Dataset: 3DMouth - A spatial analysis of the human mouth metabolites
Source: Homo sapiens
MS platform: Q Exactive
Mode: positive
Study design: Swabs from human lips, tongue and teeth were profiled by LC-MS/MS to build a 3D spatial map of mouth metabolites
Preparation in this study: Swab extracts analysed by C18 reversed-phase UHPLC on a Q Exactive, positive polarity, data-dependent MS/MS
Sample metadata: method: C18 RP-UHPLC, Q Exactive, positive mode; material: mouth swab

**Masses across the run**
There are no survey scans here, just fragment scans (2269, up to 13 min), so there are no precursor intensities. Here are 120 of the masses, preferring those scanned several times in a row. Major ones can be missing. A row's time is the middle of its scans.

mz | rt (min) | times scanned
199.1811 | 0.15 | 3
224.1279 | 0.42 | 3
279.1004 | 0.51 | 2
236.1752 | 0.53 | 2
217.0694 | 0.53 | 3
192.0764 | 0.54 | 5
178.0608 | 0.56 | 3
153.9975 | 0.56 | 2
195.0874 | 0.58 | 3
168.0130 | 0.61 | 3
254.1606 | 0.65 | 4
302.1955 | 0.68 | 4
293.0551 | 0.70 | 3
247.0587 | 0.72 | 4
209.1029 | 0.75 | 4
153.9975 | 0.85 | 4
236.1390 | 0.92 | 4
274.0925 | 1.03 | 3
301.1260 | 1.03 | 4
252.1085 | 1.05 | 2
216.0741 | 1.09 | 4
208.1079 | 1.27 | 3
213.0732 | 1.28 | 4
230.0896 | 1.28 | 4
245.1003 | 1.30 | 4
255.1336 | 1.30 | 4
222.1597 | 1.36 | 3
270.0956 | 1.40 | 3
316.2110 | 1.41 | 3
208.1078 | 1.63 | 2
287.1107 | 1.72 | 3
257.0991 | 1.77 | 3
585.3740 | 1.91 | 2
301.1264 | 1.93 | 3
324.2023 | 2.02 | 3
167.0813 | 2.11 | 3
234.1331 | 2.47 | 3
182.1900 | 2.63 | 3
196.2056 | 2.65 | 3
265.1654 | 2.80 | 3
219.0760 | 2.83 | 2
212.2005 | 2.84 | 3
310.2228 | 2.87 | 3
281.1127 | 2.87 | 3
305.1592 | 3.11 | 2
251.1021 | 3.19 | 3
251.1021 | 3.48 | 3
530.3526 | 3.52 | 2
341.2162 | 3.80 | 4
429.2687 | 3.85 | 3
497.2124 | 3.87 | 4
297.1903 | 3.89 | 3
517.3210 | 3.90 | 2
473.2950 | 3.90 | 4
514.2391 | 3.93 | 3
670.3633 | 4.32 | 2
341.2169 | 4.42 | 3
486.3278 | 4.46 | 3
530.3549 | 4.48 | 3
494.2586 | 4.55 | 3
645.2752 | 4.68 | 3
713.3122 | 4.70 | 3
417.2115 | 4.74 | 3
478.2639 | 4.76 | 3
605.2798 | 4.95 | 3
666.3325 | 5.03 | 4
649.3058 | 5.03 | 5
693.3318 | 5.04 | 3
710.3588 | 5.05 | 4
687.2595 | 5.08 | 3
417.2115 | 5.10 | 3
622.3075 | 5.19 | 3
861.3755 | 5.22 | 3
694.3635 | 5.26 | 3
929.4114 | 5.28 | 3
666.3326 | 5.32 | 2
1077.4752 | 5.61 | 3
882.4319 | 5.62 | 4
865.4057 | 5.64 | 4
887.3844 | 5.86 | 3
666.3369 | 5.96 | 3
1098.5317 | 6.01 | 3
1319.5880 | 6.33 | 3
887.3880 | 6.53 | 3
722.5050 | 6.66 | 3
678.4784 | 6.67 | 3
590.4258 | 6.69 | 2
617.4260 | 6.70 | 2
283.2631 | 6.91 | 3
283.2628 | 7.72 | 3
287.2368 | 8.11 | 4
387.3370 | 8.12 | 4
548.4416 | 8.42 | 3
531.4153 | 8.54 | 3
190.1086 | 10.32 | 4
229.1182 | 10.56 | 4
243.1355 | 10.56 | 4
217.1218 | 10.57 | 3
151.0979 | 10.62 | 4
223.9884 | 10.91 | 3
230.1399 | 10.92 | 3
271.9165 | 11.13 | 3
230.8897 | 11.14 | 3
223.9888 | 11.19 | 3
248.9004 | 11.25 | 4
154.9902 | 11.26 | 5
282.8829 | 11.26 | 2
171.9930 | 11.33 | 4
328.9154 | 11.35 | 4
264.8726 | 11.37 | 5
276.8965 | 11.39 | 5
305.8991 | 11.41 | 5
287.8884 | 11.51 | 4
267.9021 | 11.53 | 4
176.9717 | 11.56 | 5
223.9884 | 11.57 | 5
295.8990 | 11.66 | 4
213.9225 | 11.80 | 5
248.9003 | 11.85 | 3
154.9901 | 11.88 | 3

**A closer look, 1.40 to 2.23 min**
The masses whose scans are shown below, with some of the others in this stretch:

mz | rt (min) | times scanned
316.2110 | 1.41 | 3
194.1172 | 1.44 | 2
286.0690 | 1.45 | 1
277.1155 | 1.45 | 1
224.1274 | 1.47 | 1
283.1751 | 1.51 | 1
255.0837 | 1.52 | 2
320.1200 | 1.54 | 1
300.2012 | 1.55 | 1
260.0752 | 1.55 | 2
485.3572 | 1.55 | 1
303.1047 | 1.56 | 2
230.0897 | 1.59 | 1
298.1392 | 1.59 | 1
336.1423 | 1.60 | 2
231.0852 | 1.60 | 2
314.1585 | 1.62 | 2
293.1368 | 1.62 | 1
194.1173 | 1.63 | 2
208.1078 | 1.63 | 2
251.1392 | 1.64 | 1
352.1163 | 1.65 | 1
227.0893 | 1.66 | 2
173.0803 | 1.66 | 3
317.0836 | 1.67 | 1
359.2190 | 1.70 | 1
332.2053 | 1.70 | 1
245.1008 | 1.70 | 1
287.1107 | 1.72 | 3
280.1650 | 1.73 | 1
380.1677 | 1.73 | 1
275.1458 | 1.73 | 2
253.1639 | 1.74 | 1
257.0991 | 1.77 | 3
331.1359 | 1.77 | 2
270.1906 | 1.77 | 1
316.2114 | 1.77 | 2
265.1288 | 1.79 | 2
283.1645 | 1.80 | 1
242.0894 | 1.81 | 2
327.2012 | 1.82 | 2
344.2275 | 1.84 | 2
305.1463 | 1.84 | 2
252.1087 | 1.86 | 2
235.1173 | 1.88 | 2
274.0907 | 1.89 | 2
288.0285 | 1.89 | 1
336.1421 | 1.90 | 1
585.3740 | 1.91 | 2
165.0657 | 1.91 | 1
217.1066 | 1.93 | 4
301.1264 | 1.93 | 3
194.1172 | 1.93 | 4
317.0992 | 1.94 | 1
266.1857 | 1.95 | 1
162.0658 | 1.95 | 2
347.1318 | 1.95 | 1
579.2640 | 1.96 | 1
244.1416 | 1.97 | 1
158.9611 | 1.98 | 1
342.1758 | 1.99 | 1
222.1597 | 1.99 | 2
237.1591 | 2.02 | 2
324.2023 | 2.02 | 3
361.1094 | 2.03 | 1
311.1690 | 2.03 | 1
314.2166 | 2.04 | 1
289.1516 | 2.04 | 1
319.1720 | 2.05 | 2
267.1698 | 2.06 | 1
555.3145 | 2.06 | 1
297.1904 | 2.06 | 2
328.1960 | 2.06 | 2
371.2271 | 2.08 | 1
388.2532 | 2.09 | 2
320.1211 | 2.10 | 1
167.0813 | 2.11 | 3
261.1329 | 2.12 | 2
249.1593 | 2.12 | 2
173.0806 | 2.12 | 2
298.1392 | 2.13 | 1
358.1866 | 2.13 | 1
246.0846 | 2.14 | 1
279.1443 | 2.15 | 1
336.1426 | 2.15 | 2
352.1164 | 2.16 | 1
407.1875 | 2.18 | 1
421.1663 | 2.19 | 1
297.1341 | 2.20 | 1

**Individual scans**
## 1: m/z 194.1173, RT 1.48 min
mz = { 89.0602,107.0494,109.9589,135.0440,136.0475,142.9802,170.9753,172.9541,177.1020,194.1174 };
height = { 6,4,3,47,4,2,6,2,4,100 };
Composition C11H16NO2+; not identified further. Estimated probability 0.99.
Assigned peaks:
- m/z 107.0494 C7H7O+ (C4H9NO lost)
- m/z 135.0440 C8H7O2+ (C3H9N lost)
- m/z 194.1174 C11H16NO2+ (precursor)

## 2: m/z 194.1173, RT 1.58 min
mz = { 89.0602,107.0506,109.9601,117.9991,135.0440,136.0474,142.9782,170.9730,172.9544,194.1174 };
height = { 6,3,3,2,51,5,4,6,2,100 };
Composition C11H16NO2+; not identified further. Estimated probability 0.99.
Assigned peaks:
- m/z 107.0506 C7H7O+ (C4H9NO lost)
- m/z 135.0440 C8H7O2+ (C3H9N lost)
- m/z 194.1174 C11H16NO2+ (precursor)

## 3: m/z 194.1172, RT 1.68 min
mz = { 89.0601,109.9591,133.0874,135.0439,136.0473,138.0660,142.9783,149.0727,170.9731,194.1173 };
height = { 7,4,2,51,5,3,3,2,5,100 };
Composition C11H16NO2+; not identified further. Estimated probability 0.99.
Assigned peaks:
- m/z 135.0439 C8H7O2+ (C3H9N lost)
- m/z 194.1173 C11H16NO2+ (precursor)

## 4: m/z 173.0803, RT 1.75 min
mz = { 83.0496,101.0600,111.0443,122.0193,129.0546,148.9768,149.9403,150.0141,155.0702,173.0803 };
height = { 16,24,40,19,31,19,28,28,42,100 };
Composition C8H13O4+; not identified further. Estimated probability 0.99.
Chance of each structure:
- 1,4-dioxecane-5,10-dione, O=C1CCCCC(=O)OCCO1 as [M+H]+: 42%
- 6-(2-hydroxyethoxy)-6-oxohexanoic acid, O=C(O)CCCCC(=O)OCCO as [M+H-H2O]+: 6%
- none of these: 52%
Assigned peaks:
- m/z 83.0496 C5H7O+ (C3H6O3 lost)
- m/z 101.0600 C5H9O2+ (C3H4O2 lost)
- m/z 111.0443 C6H7O2+ (C2H6O2 lost)
- m/z 129.0546 C6H9O3+ (C2H4O lost)
- m/z 173.0803 C8H13O4+ (precursor)

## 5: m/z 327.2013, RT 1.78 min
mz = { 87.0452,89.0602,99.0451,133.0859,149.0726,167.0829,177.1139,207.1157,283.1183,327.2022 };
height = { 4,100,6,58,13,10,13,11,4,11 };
C14H30O8, seen as [M+H]+; assigned to heptaethylene glycol, OCCOCCOCCOCCOCCOCCOCCO. Estimated probability 0.95. Class: Organooxygen compounds.
Chance of each structure for C14H30O8 [M+H]+:
- heptaethylene glycol, OCCOCCOCCOCCOCCOCCOCCO: 95%
- none of these: 5%
Assigned peaks:
- m/z 89.0602 C4H9O2+
- m/z 99.0451 C5H7O2+
- m/z 177.1139 C8H17O4+
- m/z 327.2022 C14H31O8+ (precursor)

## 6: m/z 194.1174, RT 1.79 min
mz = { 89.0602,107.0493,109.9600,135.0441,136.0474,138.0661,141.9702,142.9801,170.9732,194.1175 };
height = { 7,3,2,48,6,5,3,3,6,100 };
Composition C11H16NO2+; not identified further. Estimated probability 0.99.
Assigned peaks:
- m/z 107.0493 C7H7O+ (C4H9NO lost)
- m/z 135.0441 C8H7O2+ (C3H9N lost)
- m/z 194.1175 C11H16NO2+ (precursor)

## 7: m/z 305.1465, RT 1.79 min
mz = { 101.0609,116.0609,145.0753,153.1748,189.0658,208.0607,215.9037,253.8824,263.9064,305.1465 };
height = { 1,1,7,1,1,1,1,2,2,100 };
C14H22N2NaO4+; most likely C14H22N2O4 as [M+Na]+. No structure assigned. Estimated probability 0.90. Class: Benzene and substituted derivatives. Another ion of the same compound would help confirm this.
Assigned peaks:
- m/z 101.0609 C5H9O2+
- m/z 208.0607 C10H10NO4+
- m/z 305.1465 C14H22N2NaO4+ (precursor)

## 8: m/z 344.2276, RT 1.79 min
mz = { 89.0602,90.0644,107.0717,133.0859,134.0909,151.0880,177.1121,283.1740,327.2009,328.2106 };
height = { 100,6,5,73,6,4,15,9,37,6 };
Appears at about the same time as scan 5, and together they fit one molecule, C14H30O8, as [M+H]+ there and [M+NH4]+ here. C14H30O8, seen as [M+NH4]+; assigned to heptaethylene glycol, OCCOCCOCCOCCOCCOCCOCCO. Estimated probability 0.96. Class: Organooxygen compounds.
Chance of each structure for C14H30O8 [M+NH4]+:
- heptaethylene glycol, OCCOCCOCCOCCOCCOCCOCCO: 96%
- none of these: 4%
Assigned peaks:
- m/z 89.0602 C4H9O2+
- m/z 107.0717 C4H11O3+
- m/z 177.1121 C8H17O4+
- m/z 283.1740 C12H27O7+ (C2H7NO lost)
- m/z 327.2009 C14H31O8+ (NH3 lost)

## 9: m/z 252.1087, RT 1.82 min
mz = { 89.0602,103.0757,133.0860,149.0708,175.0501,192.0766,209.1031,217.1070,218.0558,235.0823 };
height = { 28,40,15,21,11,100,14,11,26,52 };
C10H14N5O3+; most likely C10H13N5O3 as [M+H]+. No structure assigned. Estimated probability 0.90.
Assigned peaks:
- m/z 89.0602 C4H9O2+
- m/z 103.0757 C5H11O2+
- m/z 149.0708 C8H9N2O+
- m/z 175.0501 C9H7N2O2+ (CH7N3O lost)
- m/z 192.0766 C9H10N3O2+ (CH4N2O lost)
- m/z 209.1031 C9H13N4O2+ (HNCO lost)
- m/z 235.0823 C10H11N4O3+ (NH3 lost)

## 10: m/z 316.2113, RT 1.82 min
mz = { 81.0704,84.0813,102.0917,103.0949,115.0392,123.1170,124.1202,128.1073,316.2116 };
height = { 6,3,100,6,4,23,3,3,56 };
C16H30NO5+; most likely C16H29NO5 as [M+H]+. No structure assigned. Estimated probability 0.92. Class: Fatty Acyls.
Chance of each structure for C16H29NO5 [M+H]+:
- COC(=O)CCC(=O)OCCN1C(C)(C)CC(O)CC1(C)C: 11%
- CC1(C)CC(OC(=O)CCCC(=O)O)CC(C)(C)N1CCO (in silico): 3%
- COC(=O)CCC(=O)OC1CC(C)(C)N(CCO)C(C)(C)C1 (in silico): 3%
- none of these: 83%
Assigned peaks:
- m/z 81.0704 C6H9+
- m/z 102.0917 C5H12NO+
- m/z 123.1170 C9H15+
- m/z 316.2116 C16H30NO5+ (precursor)

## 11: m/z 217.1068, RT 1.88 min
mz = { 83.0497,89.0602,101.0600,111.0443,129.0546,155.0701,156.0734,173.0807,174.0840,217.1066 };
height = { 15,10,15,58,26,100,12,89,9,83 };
Composition C10H17O5+; not identified further. Estimated probability 0.99.
Assigned peaks:
- m/z 83.0497 C5H7O+
- m/z 89.0602 C4H9O2+
- m/z 101.0600 C5H9O2+
- m/z 111.0443 C6H7O2+
- m/z 129.0546 C6H9O3+ (C4H8O2 lost)
- m/z 173.0807 C8H13O4+ (C2H4O lost)
- m/z 217.1066 C10H17O5+ (precursor)

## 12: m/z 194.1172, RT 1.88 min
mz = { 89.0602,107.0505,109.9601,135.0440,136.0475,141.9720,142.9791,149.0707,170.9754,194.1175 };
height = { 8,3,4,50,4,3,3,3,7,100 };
Composition C11H16NO2+; not identified further. Estimated probability 0.99.
Assigned peaks:
- m/z 107.0505 C7H7O+ (C4H9NO lost)
- m/z 135.0440 C8H7O2+ (C3H9N lost)
- m/z 194.1175 C11H16NO2+ (precursor)

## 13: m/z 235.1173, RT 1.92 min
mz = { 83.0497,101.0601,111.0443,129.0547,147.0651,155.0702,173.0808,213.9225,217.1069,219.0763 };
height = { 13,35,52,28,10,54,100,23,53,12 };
C10H19O6+; most likely C10H18O6 as [M+H]+. No structure assigned. Estimated probability 0.97. Class: Hydroxy acids and derivatives.
Chance of each structure for C10H18O6 [M+H]+:
- 6-[2-(2-hydroxyethoxy)ethoxy]-6-oxohexanoic acid, O=C(O)CCCCC(=O)OCCOCCO: 51%
- bis(2-hydroxyethyl) hexanedioate, O=C(CCCCC(=O)OCCO)OCCO: 18%
- none of these: 31%
Assigned peaks:
- m/z 83.0497 C5H7O+
- m/z 101.0601 C5H9O2+
- m/z 111.0443 C6H7O2+
- m/z 129.0547 C6H9O3+
- m/z 147.0651 C6H11O4+ (C4H8O2 lost)
- m/z 173.0808 C8H13O4+ (C2H6O2 lost)
- m/z 217.1069 C10H17O5+ (H2O lost)

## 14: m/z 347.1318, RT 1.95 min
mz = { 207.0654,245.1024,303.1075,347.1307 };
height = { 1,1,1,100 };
C13H24NaO9+; most likely C13H24O9 as [M+Na]+. No structure assigned. Another ion of the same compound would help confirm this. Estimated probability 0.75.
Assigned peaks:
- m/z 207.0654 C11H11O4+
- m/z 347.1307 C13H24NaO9+ (precursor)

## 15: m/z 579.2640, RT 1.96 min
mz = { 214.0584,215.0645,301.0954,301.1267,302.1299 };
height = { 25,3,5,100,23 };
C26H36N8NaO6+; most likely C13H18N4O3 as [2M+Na]+. No structure assigned. Another ion of the same compound would help confirm this. Estimated probability 0.74.

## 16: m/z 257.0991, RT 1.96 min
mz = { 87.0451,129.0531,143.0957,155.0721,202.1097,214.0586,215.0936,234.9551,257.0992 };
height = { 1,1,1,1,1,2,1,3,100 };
Composition C10H18NaO6+; not identified further. Another ion of the same compound would help confirm this.

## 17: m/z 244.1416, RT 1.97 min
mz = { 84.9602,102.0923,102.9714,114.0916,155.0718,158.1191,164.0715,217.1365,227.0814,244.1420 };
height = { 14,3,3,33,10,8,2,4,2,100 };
C12H19N3NaO+; most likely C12H19N3O as [M+Na]+. No structure assigned. Another ion of the same compound would help confirm this. Estimated probability 0.89.
Assigned peaks:
- m/z 102.0923 C5H12NO+
- m/z 114.0916 C6H12NO+
- m/z 244.1420 C12H19N3NaO+ (precursor)

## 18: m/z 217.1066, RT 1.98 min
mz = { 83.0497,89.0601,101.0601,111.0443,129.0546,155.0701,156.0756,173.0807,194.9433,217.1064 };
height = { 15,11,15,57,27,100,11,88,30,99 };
Composition C10H17O5+; not identified further. Estimated probability 0.99.
Assigned peaks:
- m/z 83.0497 C5H7O+
- m/z 89.0601 C4H9O2+
- m/z 101.0601 C5H9O2+
- m/z 111.0443 C6H7O2+
- m/z 129.0546 C6H9O3+ (C4H8O2 lost)
- m/z 173.0807 C8H13O4+ (C2H4O lost)
- m/z 217.1064 C10H17O5+ (precursor)

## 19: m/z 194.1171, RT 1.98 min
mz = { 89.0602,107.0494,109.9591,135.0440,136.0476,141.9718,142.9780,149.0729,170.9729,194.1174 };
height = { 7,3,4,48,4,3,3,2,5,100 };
Composition C11H16NO2+; not identified further. Estimated probability 0.99.
Assigned peaks:
- m/z 107.0494 C7H7O+ (C4H9NO lost)
- m/z 135.0440 C8H7O2+ (C3H9N lost)
- m/z 194.1174 C11H16NO2+ (precursor)

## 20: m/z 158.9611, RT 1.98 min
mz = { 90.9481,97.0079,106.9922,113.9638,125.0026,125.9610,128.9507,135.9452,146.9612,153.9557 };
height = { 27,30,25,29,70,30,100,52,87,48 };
Likely inorganic or metal-containing ion. Estimated probability 0.80.

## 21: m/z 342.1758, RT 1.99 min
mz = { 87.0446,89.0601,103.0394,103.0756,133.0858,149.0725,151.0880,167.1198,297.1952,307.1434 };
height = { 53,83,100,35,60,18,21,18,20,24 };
Appears at about the same time as scan 14, and together they fit one molecule, C13H24O9, as [M+Na]+ there and [M+NH4]+ here. So this ion is probably C13H28NO9+.
Assigned peaks:
- m/z 87.0446 C4H7O2+
- m/z 89.0601 C4H9O2+
- m/z 103.0394 C4H7O3+
- m/z 103.0756 C5H11O2+

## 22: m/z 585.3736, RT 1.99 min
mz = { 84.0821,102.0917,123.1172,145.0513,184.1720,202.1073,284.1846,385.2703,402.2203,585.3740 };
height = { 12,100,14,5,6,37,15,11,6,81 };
Best ion formula, uncertain: C30H53N2O9+. Estimated probability 0.69.
Chance of each structure for C30H52N2O9 [M+H]+:
- CC1(C)CC(OC(=O)CCC(=O)OC2CC(C)(C)N(CCOC(=O)CCC(=O)O)C(C)(C)C2)CC(C)(C)N1CCO (in silico): 10%
- none of these: 90%
Assigned peaks:
- m/z 84.0821 C5H10N+
- m/z 102.0917 C5H12NO+
- m/z 123.1172 C9H15+
- m/z 145.0513 C6H9O4+
- m/z 202.1073 C9H16NO4+
- m/z 284.1846 C15H26NO4+
- m/z 385.2703 C20H37N2O5+
- m/z 585.3740 C30H53N2O9+ (precursor)

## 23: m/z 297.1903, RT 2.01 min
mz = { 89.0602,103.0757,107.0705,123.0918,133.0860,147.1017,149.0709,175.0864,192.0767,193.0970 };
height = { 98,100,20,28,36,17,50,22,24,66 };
[M+H]+ of C13H28O7; a weak lead is hexaethylene glycol monomethyl ether, COCCOCCOCCOCCOCCOCCO or something close to it. Estimated probability 0.51.
Chance of each structure for C13H28O7 [M+H]+:
- hexaethylene glycol monomethyl ether, COCCOCCOCCOCCOCCOCCO: 39%
- none of these: 61%
Assigned peaks:
- m/z 89.0602 C4H9O2+
- m/z 103.0757 C5H11O2+
- m/z 107.0705 C4H11O3+
- m/z 147.1017 C7H15O3+

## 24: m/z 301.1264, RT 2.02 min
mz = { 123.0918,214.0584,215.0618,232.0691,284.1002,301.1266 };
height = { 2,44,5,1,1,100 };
Elutes with scan 15, and the two masses fit one molecule, C13H18N4O3, as [2M+Na]+ there and [M+Na]+ here. That would make the ion C13H18N4NaO3+.
Assigned peaks:
- m/z 123.0918 C7H11N2+
- m/z 214.0584 C9H9N3NaO2+ (C4H9NO lost)
- m/z 301.1266 C13H18N4NaO3+ (precursor)

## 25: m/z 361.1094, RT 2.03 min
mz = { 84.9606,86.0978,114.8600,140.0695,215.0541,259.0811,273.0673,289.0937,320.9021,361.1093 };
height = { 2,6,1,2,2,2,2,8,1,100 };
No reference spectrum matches. Formula: undetermined. Losses from the precursor: C6H10O4 to 215.0541. By mass alone: 86.0978 C5H12N+.

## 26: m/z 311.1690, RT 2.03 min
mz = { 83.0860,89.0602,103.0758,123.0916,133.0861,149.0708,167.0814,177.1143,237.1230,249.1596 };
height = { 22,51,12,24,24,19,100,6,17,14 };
Best ion formula, uncertain: C13H27O8+. Some main peaks are unassigned, so the spectrum may be mixed.

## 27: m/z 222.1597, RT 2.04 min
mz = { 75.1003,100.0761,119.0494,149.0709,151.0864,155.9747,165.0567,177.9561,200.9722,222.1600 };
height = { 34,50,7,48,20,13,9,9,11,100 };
Elutes with scan 17, and together they fit one molecule, C12H19N3O, as [M+Na]+ there and [M+H]+ here. That would make the ion C12H20N3O+.
Chance of each structure for C12H19N3O [M+H]+:
- 3-(3-amino-4-methylphenyl)-1,1-diethylurea, CCN(CC)C(=O)Nc1ccc(C)c(N)c1: 12%
- 3-(3-amino-2-methylphenyl)-1,1-diethylurea, CCN(CC)C(=O)Nc1cccc(N)c1C: 11%
- 3-(5-amino-2-methylphenyl)-1,1-diethylurea, CCN(CC)C(=O)Nc1cc(N)ccc1C: 8%
- none of these: 69%
Assigned peaks:
- m/z 100.0761 C5H10NO+
- m/z 119.0494 C8H7O+
- m/z 149.0709 C8H9N2O+ (C4H11N lost)
- m/z 151.0864 C8H11N2O+ (C4H9N lost)
- m/z 222.1600 C12H20N3O+ (precursor)

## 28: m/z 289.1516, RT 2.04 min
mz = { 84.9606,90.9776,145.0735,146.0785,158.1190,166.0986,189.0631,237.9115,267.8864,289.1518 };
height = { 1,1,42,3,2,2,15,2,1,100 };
Best ion formula, uncertain: C14H22N2NaO3+. Estimated probability 0.69.
Assigned peaks:
- m/z 145.0735 C7H10N2Na+
- m/z 158.1190 C8H16NO2+
- m/z 189.0631 C8H10N2NaO2+
- m/z 289.1518 C14H22N2NaO3+ (precursor)

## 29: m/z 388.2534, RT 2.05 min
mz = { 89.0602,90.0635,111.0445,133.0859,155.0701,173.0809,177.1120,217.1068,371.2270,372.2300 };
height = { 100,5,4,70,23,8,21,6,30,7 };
Tentatively Octaethylene glycol, OCCOCCOCCOCCOCCOCCOCCOCCO (C16H34O9, [M+NH4]+). Estimated probability 0.54. Class: Organooxygen compounds.
Chance of each structure for C16H34O9 [M+NH4]+:
- Octaethylene glycol, OCCOCCOCCOCCOCCOCCOCCOCCO: 54%
- none of these: 46%
Assigned peaks:
- m/z 89.0602 C4H9O2+
- m/z 111.0445 C6H7O2+
- m/z 173.0809 C8H13O4+
- m/z 177.1120 C8H17O4+
- m/z 371.2270 C16H35O9+ (NH3 lost)

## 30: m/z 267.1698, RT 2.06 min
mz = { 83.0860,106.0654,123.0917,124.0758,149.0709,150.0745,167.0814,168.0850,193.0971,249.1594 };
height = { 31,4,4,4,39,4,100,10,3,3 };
Best ion formula, uncertain: C14H23N2O3+. Estimated probability 0.86.
Assigned peaks:
- m/z 83.0860 C6H11+
- m/z 149.0709 C8H9N2O+
- m/z 167.0814 C8H11N2O2+

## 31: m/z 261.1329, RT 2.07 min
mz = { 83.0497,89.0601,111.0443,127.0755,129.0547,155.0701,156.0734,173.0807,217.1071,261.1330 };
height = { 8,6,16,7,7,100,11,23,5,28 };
Probably not a sample metabolite as such: magnesium adduct ion, MgC12H19N3O2+. Estimated probability 0.65.

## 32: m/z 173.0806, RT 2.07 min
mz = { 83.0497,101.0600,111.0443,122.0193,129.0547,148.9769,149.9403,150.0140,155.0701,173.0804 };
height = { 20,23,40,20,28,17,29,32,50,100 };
Composition C8H13O4+; not identified further. Possibly formed in the source. Estimated probability 0.95.
Assigned peaks:
- m/z 83.0497 C5H7O+ (C3H6O3 lost)
- m/z 101.0600 C5H9O2+ (C3H4O2 lost)
- m/z 111.0443 C6H7O2+ (C2H6O2 lost)
- m/z 129.0547 C6H9O3+ (C2H4O lost)
- m/z 173.0804 C8H13O4+ (precursor)

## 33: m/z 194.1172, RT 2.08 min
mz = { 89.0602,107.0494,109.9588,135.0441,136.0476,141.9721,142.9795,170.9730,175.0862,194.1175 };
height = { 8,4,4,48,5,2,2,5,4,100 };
Composition C11H16NO2+; not identified further. Estimated probability 0.99.
Assigned peaks:
- m/z 107.0494 C7H7O+ (C4H9NO lost)
- m/z 135.0441 C8H7O2+ (C3H9N lost)
- m/z 194.1175 C11H16NO2+ (precursor)

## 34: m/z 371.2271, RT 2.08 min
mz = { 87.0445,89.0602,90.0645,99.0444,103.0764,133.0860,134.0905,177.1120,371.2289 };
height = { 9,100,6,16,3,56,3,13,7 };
Comes out with scan 29, and the two masses fit one molecule, C16H34O9, as [M+NH4]+ there and [M+H]+ here. C16H34O9, seen as [M+H]+; assigned to Octaethylene glycol, OCCOCCOCCOCCOCCOCCOCCOCCO. Estimated probability 0.90.
Chance of each structure for C16H34O9 [M+H]+:
- Octaethylene glycol, OCCOCCOCCOCCOCCOCCOCCOCCO: 90%
- none of these: 10%
Assigned peaks:
- m/z 87.0445 C4H7O2+
- m/z 89.0602 C4H9O2+
- m/z 99.0444 C5H7O2+
- m/z 177.1120 C8H17O4+
- m/z 371.2289 C16H35O9+ (precursor)

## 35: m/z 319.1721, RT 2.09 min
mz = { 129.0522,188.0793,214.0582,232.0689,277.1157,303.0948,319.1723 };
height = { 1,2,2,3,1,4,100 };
Appears at about the same time as scan 23, and the two masses fit one molecule, C13H28O7, as [M+H]+ there and [M+Na]+ here. So this ion is probably C13H28NaO7+.

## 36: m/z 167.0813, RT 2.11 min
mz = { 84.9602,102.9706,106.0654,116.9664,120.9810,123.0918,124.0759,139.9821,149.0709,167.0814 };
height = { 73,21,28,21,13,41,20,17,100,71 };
C8H11N2O2+; most likely C8H10N2O2 as [M+H]+. No structure assigned. Estimated probability 0.95.
Assigned peaks:
- m/z 106.0654 C7H8N+ (CH3NO2 lost)
- m/z 123.0918 C7H11N2+ (CO2 lost)
- m/z 124.0759 C7H10NO+ (HNCO lost)
- m/z 149.0709 C8H9N2O+ (H2O lost)
- m/z 167.0814 C8H11N2O2+ (precursor)

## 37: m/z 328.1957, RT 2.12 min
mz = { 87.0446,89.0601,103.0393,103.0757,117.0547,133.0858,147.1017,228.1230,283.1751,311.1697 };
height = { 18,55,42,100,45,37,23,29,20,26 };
Best ion formula, uncertain: C13H30NO8+. Estimated probability 0.81.
Assigned peaks:
- m/z 87.0446 C4H7O2+
- m/z 89.0601 C4H9O2+
- m/z 103.0393 C4H7O3+
- m/z 103.0757 C5H11O2+
- m/z 117.0547 C5H9O3+
- m/z 147.1017 C7H15O3+
- m/z 228.1230 C11H18NO4+
- m/z 283.1751 C12H27O7+ (CH3NO lost)
- m/z 311.1697 C13H27O8+ (NH3 lost)

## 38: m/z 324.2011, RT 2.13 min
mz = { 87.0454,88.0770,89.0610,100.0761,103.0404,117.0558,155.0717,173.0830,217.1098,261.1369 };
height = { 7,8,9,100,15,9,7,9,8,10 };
Composition C14H30NO7+; not identified further. Estimated probability 0.95.
Assigned peaks:
- m/z 87.0454 C4H7O2+
- m/z 89.0610 C4H9O2+
- m/z 103.0404 C4H7O3+
- m/z 117.0558 C5H9O3+

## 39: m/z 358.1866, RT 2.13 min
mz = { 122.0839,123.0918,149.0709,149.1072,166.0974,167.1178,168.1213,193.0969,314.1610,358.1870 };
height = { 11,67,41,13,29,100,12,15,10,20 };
C18H24N5O3+; most likely C18H23N5O3 as [M+H]+. No structure assigned. Estimated probability 0.87.
Assigned peaks:
- m/z 123.0918 C7H11N2+
- m/z 149.0709 C8H9N2O+
- m/z 149.1072 C9H13N2+
- m/z 166.0974 C8H12N3O+
- m/z 167.1178 C9H15N2O+
- m/z 193.0969 C10H13N2O2+
- m/z 314.1610 C16H20N5O2+ (C2H4O lost)
- m/z 358.1870 C18H24N5O3+ (precursor)

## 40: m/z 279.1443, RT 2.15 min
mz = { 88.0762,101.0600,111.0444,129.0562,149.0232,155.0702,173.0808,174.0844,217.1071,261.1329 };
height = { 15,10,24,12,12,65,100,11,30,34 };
[M+H]+ of C12H22O7; a weak lead is O=C(CCCCC(=O)OCCOCCO)OCCO or something close to it. Estimated probability 0.52. Class: Fatty Acyls.
Chance of each structure for C12H22O7 [M+H]+:
- O=C(CCCCC(=O)OCCOCCO)OCCO: 27%
- 6-[2-[2-(2-hydroxyethoxy)ethoxy]ethoxy]-6-oxohexanoic acid, O=C(O)CCCCC(=O)OCCOCCOCCO: 3%
- none of these: 70%
Assigned peaks:
- m/z 101.0600 C5H9O2+
- m/z 111.0444 C6H7O2+
- m/z 129.0562 C6H9O3+
- m/z 149.0232 C8H5O3+
- m/z 173.0808 C8H13O4+
- m/z 217.1071 C10H17O5+ (C2H6O2 lost)
- m/z 261.1329 C12H21O6+ (H2O lost)

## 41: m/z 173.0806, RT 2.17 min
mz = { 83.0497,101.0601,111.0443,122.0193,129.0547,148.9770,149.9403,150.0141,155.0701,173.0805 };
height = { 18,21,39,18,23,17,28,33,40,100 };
Composition C8H13O4+; not identified further. Possibly formed in the source. Estimated probability 0.95.
Assigned peaks:
- m/z 83.0497 C5H7O+ (C3H6O3 lost)
- m/z 101.0601 C5H9O2+ (C3H4O2 lost)
- m/z 111.0443 C6H7O2+ (C2H6O2 lost)
- m/z 129.0547 C6H9O3+ (C2H4O lost)
- m/z 173.0805 C8H13O4+ (precursor)

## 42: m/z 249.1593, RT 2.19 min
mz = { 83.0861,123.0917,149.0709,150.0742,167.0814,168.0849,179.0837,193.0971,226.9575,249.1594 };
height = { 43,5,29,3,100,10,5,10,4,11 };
C14H21N2O2+; most likely C14H20N2O2 as [M+H]+. No structure assigned. Estimated probability 0.92. Class: Benzene and substituted derivatives.
Assigned peaks:
- m/z 83.0861 C6H11+
- m/z 123.0917 C7H11N2+
- m/z 149.0709 C8H9N2O+
- m/z 167.0814 C8H11N2O2+ (C6H10 lost)
- m/z 193.0971 C10H13N2O2+ (C4H8 lost)
- m/z 249.1594 C14H21N2O2+ (precursor)

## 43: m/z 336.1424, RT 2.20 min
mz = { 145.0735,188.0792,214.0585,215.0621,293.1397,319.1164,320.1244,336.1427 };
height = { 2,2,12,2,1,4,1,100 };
C16H19N5NaO2+; most likely C16H19N5O2 as [M+Na]+. No structure assigned. Estimated probability 0.82.
Assigned peaks:
- m/z 188.0792 C8H11N3NaO+
- m/z 214.0585 C9H9N3NaO2+
- m/z 293.1397 C15H18N4NaO+ (HNCO lost)
- m/z 319.1164 C16H16N4NaO2+ (NH3 lost)
- m/z 336.1427 C16H19N5NaO2+ (precursor)

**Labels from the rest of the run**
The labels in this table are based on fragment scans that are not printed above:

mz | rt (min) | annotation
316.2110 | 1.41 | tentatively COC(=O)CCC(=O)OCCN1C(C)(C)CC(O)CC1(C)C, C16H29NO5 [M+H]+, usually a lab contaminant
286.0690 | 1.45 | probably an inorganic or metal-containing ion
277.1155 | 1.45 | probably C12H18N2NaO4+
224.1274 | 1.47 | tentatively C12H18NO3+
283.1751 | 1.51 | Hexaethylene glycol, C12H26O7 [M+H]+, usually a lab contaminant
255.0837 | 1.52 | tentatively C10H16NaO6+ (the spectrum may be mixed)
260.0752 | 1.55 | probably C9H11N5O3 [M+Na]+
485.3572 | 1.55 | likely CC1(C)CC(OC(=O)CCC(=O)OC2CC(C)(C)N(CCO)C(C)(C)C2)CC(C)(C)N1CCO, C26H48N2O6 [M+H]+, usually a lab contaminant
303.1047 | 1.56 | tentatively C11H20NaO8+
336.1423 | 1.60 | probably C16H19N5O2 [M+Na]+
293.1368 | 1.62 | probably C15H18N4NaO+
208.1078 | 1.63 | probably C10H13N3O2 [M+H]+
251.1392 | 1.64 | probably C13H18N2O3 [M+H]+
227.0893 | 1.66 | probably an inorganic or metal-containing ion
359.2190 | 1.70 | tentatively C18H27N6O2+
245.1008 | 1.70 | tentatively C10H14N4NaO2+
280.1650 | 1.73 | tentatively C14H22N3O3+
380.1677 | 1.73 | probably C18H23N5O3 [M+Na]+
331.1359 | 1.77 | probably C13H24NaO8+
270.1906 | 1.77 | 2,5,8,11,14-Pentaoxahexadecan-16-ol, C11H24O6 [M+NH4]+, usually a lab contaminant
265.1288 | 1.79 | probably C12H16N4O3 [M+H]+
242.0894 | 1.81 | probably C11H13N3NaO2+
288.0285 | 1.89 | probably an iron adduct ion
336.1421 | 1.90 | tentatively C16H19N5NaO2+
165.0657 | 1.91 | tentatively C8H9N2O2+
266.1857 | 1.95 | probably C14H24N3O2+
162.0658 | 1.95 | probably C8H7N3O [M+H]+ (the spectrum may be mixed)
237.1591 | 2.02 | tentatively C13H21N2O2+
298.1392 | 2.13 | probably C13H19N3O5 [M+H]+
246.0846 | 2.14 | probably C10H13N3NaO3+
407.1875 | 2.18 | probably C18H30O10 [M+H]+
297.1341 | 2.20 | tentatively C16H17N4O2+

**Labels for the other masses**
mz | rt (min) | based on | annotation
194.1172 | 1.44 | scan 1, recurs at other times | C11H16NO2+ (perhaps background, or a peak's tail)
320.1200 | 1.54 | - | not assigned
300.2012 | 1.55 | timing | probably [M+NH4]+ of the molecule that gives 283.1751 (Hexaethylene glycol), usually a lab contaminant
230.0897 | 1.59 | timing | probably [M+Na]+ of the molecule that gives 208.1078 (C10H13N3O2)
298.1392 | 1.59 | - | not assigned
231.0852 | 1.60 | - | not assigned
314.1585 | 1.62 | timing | probably [M+H]+ of the molecule that gives 336.1423 (C16H19N5O2)
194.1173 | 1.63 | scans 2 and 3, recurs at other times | C11H16NO2+ (perhaps background, or a peak's tail)
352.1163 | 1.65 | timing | probably [M+K]+ of the molecule that gives 336.1423 (C16H19N5O2)
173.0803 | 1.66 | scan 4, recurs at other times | C8H13O4+ (perhaps background, or a peak's tail)
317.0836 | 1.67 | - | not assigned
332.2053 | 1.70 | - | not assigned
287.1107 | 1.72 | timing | probably [M+Na]+ of the molecule that gives 265.1288 (C12H16N4O3)
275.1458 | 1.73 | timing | probably [M+Na]+ of the molecule that gives 270.1906 (2,5,8,11,14-Pentaoxahexadecan-16-ol), usually a lab contaminant
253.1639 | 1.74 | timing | probably [M+H]+ of the molecule that gives 270.1906 (2,5,8,11,14-Pentaoxahexadecan-16-ol), usually a lab contaminant
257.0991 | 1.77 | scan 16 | probably C10H18NaO6+
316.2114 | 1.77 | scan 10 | probably C16H29NO5 [M+H]+
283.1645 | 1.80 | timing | probably [M+H]+ of the molecule that gives 305.1463 (C14H22N2O4)
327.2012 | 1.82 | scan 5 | heptaethylene glycol, C14H30O8 [M+H]+, usually a lab contaminant
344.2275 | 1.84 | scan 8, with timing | probably [M+NH4]+ of the molecule that gives 327.2012 (heptaethylene glycol), usually a lab contaminant
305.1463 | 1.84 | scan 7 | probably C14H22N2O4 [M+Na]+
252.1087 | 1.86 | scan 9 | probably C10H13N5O3 [M+H]+
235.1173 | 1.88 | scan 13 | probably C10H18O6 [M+H]+
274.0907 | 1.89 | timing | probably [M+Na]+ of the molecule that gives 252.1087 (C10H13N5O3)
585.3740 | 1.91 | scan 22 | tentatively C30H53N2O9+
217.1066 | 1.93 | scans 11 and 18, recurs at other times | C10H17O5+ (perhaps background, or a peak's tail)
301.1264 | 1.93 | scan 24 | probably C13H18N4O3 [M+Na]+
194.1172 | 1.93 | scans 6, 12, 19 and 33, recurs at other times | C11H16NO2+ (perhaps background, or a peak's tail)
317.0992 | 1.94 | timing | probably [M+K]+ of the molecule that gives 301.1264 (C13H18N4O3)
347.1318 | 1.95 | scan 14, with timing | probably [M+Na]+ of the molecule that gives 342.1758 (C13H24O9)
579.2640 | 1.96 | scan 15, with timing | probably [2M+Na]+ of the molecule that gives 301.1264 (C13H18N4O3)
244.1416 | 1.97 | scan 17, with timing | probably [M+Na]+ of the molecule that gives 222.1597 (C12H19N3O)
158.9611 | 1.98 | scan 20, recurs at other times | probably an inorganic or metal-containing ion (perhaps background, or a peak's tail)
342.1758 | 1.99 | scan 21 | probably C13H24O9 [M+NH4]+
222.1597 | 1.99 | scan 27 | probably C12H19N3O [M+H]+
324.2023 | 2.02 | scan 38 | C14H30NO7+
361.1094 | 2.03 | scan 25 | not assigned
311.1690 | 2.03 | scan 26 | tentatively C13H27O8+ (the spectrum may be mixed)
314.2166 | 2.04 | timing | probably [M+NH4]+ of the molecule that gives 297.1904 (tentatively hexaethylene glycol monomethyl ether or an isomer), usually a lab contaminant
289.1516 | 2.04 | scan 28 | tentatively C14H22N2NaO3+
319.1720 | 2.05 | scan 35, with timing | probably [M+Na]+ of the molecule that gives 297.1904 (tentatively hexaethylene glycol monomethyl ether or an isomer), usually a lab contaminant
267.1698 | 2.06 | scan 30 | tentatively C14H23N2O3+
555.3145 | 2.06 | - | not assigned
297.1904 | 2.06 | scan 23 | tentatively hexaethylene glycol monomethyl ether or an isomer, C13H28O7 [M+H]+, usually a lab contaminant
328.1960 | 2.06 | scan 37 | tentatively C13H30NO8+
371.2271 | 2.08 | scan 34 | Octaethylene glycol, C16H34O9 [M+H]+, usually a lab contaminant
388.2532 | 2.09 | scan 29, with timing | probably [M+NH4]+ of the molecule that gives 371.2271 (Octaethylene glycol), usually a lab contaminant
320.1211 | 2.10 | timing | probably [M+Na]+ of the molecule that gives 298.1392 (C13H19N3O5)
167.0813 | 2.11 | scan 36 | probably C8H10N2O2 [M+H]+
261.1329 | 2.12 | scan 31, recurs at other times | probably a magnesium adduct ion (perhaps background, or a peak's tail)
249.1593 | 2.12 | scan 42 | probably C14H20N2O2 [M+H]+
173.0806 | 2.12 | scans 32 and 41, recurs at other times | C8H13O4+ (perhaps background, or a peak's tail)
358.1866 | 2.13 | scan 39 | probably C18H23N5O3 [M+H]+
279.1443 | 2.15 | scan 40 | tentatively O=C(CCCCC(=O)OCCOCCO)OCCO or an isomer, C12H22O7 [M+H]+, usually a lab contaminant
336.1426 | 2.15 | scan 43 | probably C16H19N5O2 [M+Na]+
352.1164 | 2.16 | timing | probably [M+K]+ of the molecule that gives 336.1426 (C16H19N5O2)
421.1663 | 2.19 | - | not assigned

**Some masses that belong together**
- At 1.51 min, 2 masses probably come from one molecule, Hexaethylene glycol (C12H26O7), usually a lab contaminant: 283.1751 [M+H]+ and 300.2012 [M+NH4]+.
- At 1.60 min, 3 masses probably come from one molecule, C16H19N5O2: 336.1423 [M+Na]+, 314.1585 [M+H]+ and 352.1163 [M+K]+.
- At 1.63 min, 2 masses probably come from one molecule, C10H13N3O2: 208.1078 [M+H]+ and 230.0897 [M+Na]+.
- At 1.77 min, 3 masses probably come from one molecule, 2,5,8,11,14-Pentaoxahexadecan-16-ol (C11H24O6), usually a lab contaminant: 270.1906 [M+NH4]+, 253.1639 [M+H]+ and 275.1458 [M+Na]+.
- At 1.79 min, 2 masses probably come from one molecule, C12H16N4O3: 265.1288 [M+H]+ and 287.1107 [M+Na]+.
- At 1.82 min, 2 masses probably come from one molecule, heptaethylene glycol (C14H30O8), usually a lab contaminant: 327.2012 [M+H]+ and 344.2275 [M+NH4]+.
- At 1.84 min, 2 masses probably come from one molecule, C14H22N2O4: 305.1463 [M+Na]+ and 283.1645 [M+H]+.
- At 1.86 min, 2 masses probably come from one molecule, C10H13N5O3: 252.1087 [M+H]+ and 274.0907 [M+Na]+.
- At 1.93 min, 3 masses probably come from one molecule, C13H18N4O3: 301.1264 [M+Na]+, 317.0992 [M+K]+ and 579.2640 [2M+Na]+.
- At 1.99 min, 2 masses probably come from one molecule, C13H24O9: 342.1758 [M+NH4]+ and 347.1318 [M+Na]+.
- At 1.99 min, 2 masses probably come from one molecule, C12H19N3O: 222.1597 [M+H]+ and 244.1416 [M+Na]+.
- At 2.06 min, 3 masses probably come from one molecule, tentatively hexaethylene glycol monomethyl ether or an isomer (C13H28O7), usually a lab contaminant: 297.1904 [M+H]+, 319.1720 [M+Na]+ and 314.2166 [M+NH4]+.
- At 2.08 min, 2 masses probably come from one molecule, Octaethylene glycol (C16H34O9), usually a lab contaminant: 371.2271 [M+H]+ and 388.2532 [M+NH4]+.
- At 2.13 min, 2 masses probably come from one molecule, C13H19N3O5: 298.1392 [M+H]+ and 320.1211 [M+Na]+.
- At 2.15 min, 2 masses probably come from one molecule, C16H19N5O2: 336.1426 [M+Na]+ and 352.1164 [M+K]+.